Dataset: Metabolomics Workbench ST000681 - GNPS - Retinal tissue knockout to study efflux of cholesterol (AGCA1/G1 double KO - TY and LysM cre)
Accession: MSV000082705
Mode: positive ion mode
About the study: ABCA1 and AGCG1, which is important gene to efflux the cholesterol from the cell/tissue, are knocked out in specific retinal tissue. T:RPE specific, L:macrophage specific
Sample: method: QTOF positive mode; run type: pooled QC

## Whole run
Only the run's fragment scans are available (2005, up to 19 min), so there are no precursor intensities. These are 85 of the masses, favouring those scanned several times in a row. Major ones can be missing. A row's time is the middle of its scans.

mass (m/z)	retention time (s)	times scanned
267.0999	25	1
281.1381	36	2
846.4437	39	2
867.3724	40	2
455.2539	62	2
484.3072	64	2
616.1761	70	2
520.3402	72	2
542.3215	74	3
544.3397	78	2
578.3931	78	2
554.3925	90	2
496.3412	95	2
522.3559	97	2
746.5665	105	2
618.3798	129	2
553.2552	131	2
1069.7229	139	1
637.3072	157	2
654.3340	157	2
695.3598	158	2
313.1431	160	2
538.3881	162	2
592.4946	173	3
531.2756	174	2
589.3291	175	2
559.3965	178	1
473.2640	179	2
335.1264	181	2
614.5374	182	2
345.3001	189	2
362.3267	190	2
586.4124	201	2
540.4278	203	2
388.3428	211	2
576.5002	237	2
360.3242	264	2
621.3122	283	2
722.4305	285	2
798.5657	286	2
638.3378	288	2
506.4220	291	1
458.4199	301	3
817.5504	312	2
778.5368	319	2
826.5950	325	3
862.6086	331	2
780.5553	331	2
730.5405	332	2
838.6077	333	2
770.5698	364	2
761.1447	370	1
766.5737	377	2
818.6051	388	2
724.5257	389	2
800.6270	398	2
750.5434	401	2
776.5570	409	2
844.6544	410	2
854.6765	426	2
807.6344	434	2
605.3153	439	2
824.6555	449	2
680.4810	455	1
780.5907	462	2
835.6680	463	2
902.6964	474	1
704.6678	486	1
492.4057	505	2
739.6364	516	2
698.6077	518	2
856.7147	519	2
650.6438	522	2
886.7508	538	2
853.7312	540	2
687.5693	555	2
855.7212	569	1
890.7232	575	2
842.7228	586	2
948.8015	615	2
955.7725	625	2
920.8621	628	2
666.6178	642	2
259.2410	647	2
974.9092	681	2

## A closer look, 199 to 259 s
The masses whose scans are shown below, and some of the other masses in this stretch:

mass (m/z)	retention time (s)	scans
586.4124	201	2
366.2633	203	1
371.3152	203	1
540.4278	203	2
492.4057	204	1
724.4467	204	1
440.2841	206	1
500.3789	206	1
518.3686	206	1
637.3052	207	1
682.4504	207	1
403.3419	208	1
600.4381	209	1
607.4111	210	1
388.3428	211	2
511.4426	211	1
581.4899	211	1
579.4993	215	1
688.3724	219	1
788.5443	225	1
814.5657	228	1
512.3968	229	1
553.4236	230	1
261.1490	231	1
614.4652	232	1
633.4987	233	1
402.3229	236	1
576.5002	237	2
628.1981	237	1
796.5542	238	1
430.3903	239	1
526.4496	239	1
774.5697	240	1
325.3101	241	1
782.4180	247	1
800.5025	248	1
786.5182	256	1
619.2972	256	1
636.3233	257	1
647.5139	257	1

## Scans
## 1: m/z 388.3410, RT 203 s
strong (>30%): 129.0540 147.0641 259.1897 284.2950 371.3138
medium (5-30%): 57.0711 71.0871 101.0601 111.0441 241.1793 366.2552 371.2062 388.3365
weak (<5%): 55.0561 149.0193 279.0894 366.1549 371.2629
The ion is C22H46NO4+. Estimated probability 1.00. Class: Fatty Acyls.
Annotated peaks: 101.0601 C5H9O2+; 111.0441 C6H7O2+; 129.0540 C6H9O3+; 147.0641 C6H11O4+; 259.1897 C14H27O4+; 284.2950 C18H38NO+; 371.3138 C22H43O4+ (NH3 lost)

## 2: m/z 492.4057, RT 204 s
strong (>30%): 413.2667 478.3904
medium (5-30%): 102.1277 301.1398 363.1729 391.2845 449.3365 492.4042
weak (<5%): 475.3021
Tentative composition C30H54NO4+. This scan alone may not settle the call. Some main peaks are unassigned, so the spectrum may be mixed.

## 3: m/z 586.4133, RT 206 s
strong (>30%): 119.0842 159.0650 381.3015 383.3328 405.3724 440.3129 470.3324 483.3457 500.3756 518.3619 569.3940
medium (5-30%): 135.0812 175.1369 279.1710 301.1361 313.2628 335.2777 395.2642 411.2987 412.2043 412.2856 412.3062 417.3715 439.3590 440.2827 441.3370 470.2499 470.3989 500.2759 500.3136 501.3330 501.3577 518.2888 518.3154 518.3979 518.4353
Neutral losses: C8H13NO5 to 383.3328. Low-mass fragments fit 135.0812 C9H11O+. Formula: undetermined. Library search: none.

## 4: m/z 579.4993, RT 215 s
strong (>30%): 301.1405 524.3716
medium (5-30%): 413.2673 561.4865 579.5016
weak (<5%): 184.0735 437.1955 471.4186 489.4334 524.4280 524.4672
Tentative composition C36H67O5+. The call may need more than this one scan.

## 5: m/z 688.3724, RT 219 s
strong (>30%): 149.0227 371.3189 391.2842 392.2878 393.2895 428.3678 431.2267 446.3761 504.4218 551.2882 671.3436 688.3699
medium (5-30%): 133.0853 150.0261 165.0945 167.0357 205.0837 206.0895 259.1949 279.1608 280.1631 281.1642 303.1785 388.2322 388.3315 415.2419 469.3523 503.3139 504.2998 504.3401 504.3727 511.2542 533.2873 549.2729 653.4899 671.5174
Neutral losses: NH3 to 671.3436. Candidate ion formulas, none certain: C32H59NNaO11S+, score 0.12. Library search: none.

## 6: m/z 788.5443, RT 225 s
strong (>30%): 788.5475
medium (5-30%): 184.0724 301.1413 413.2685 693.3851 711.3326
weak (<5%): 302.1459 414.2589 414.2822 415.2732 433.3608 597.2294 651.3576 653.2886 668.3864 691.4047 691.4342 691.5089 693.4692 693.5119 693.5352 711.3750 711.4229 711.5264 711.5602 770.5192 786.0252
Tentatively the lipid PS 36:2 (C42H78NO10P, [M+H]+). Estimated probability 0.56.
Annotated peaks: 184.0724 C5H15NO4P+; 414.2589 C18H41NO7P+; 414.2822 C22H40NO6+; 693.4692 C36H70O10P+ (C6H9N lost); 788.5475 C42H79NO10P+ precursor

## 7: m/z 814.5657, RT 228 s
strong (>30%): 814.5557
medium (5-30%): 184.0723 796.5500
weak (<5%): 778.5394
Tentative composition C44H81NO10P+. Estimated probability 0.83. Class: Glycerophospholipids.
Annotated peaks: 184.0723 C5H15NO4P+; 778.5394 C44H77NO8P+ (2 H2O lost); 796.5500 C44H79NO9P+ (H2O lost); 814.5557 C44H81NO10P+ precursor

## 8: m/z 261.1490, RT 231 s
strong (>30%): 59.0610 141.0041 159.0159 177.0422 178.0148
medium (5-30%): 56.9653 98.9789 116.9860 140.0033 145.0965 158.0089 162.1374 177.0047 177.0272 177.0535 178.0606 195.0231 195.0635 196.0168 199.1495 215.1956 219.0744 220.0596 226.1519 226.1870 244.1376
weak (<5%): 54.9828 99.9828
Low-mass fragments fit 59.0610 C2H7N2+. Formula: undetermined. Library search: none.

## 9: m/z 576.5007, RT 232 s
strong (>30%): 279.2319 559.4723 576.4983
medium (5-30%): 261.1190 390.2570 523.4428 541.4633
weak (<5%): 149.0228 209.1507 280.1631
C36H66NO4+; most likely C36H62O4 as [M+NH4]+. No structure assigned. Estimated probability 0.95.
Annotated peaks: 149.0228 C8H5O3+; 279.2319 C18H31O2+; 541.4633 C36H61O3+ (H2O + NH3 lost); 559.4723 C36H63O4+ (NH3 lost); 576.4983 C36H66NO4+ precursor

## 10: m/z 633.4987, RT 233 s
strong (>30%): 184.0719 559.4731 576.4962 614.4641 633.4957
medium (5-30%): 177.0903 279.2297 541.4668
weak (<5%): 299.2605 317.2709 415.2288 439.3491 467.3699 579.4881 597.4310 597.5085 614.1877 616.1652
Tentative composition C34H70N2O6P+.

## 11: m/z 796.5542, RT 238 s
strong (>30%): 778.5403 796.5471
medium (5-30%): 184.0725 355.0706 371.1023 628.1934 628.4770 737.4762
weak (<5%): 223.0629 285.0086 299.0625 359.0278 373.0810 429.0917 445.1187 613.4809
Neutral losses: H2O to 778.5403, C3H9N to 737.4762. Formula: undetermined. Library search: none.

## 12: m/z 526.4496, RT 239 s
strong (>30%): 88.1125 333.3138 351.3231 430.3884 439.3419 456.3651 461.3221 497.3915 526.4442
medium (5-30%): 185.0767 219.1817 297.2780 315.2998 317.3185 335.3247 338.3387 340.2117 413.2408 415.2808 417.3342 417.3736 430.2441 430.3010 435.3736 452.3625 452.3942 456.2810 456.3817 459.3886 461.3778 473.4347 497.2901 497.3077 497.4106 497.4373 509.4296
Low-mass fragments fit 88.1125 C5H14N+. Candidate ion formulas, none certain: C31H60NO5+, score 0.29. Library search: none.

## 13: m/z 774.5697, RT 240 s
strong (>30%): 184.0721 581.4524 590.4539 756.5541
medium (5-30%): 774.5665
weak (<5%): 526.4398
Probably PC 34:2;O, C42H80NO9P, as [M+H]+. Estimated probability 0.71.
Annotated peaks: 184.0721 C5H15NO4P+; 581.4524 C31H66O7P+; 590.4539 C32H65NO6P+; 756.5541 C42H79NO8P+ (H2O lost); 774.5665 C42H81NO9P+ precursor

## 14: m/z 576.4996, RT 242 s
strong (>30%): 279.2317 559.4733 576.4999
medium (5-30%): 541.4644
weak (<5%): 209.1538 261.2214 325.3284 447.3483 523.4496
The ion is C36H66NO4+. Estimated probability 1.00.
Annotated peaks: 279.2317 C18H31O2+; 447.3483 C28H47O4+; 523.4496 C36H59O2+ (2 H2O + NH3 lost); 541.4644 C36H61O3+ (H2O + NH3 lost); 559.4733 C36H63O4+ (NH3 lost); 576.4999 C36H66NO4+ precursor

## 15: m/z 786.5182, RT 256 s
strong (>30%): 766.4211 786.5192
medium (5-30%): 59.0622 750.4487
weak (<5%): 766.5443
Tentative composition C46H68N5O6+. This ion alone may not settle the call. Some main peaks are unassigned, so the spectrum may be mixed.

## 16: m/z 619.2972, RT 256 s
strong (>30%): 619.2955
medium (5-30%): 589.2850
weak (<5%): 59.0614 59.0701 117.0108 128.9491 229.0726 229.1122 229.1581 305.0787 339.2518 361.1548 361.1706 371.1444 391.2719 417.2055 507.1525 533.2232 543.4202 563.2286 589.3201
Neutral losses: CH2O to 589.2850. Low-mass fragments fit 59.0614 C2H7N2+. Formula: undetermined. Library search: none.

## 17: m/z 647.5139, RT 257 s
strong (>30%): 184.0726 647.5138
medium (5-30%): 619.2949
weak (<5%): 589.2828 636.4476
sphingomyelin; SM 30:1;O2; C35H71N2O6P; [M+H]+. Sum composition; the individual chains are not resolved.
Annotated peaks: 184.0726 C5H15NO4P+; 647.5138 C35H72N2O6P+ precursor

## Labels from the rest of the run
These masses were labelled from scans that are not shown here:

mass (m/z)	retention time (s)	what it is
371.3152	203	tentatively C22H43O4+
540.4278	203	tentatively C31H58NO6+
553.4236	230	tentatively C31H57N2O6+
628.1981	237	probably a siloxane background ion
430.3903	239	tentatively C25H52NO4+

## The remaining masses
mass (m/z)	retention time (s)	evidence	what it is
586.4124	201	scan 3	unknown
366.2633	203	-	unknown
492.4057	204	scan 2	tentatively C30H54NO4+ (the spectrum may be mixed)
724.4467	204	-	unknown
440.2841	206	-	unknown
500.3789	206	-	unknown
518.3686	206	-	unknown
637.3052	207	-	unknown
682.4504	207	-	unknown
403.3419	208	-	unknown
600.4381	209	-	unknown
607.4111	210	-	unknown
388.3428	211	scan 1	C22H46NO4+
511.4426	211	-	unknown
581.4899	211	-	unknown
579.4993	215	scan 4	tentatively C36H67O5+
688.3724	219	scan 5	unknown
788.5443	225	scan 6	tentatively PS 36:2, C42H78NO10P [M+H]+
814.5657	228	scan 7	tentatively C44H81NO10P+
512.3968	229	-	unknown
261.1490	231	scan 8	unknown
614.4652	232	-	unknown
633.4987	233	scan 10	tentatively C34H70N2O6P+
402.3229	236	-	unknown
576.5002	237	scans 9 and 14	probably C36H62O4 [M+NH4]+
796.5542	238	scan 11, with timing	probably [M+Na]+ of the molecule that gives 774.5697 (likely PC 34:2;O)
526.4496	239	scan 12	unknown
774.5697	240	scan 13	likely PC 34:2;O, C42H80NO9P [M+H]+
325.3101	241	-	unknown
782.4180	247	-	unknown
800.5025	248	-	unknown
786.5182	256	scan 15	tentatively C46H68N5O6+ (the spectrum may be mixed)
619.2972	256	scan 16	unknown
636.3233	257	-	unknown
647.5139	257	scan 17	SM 30:1;O2, C35H71N2O6P [M+H]+

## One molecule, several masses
- At 240 s, 2 masses probably come from one molecule, likely PC 34:2;O (C42H80NO9P): 774.5697 [M+H]+ and 796.5542 [M+Na]+.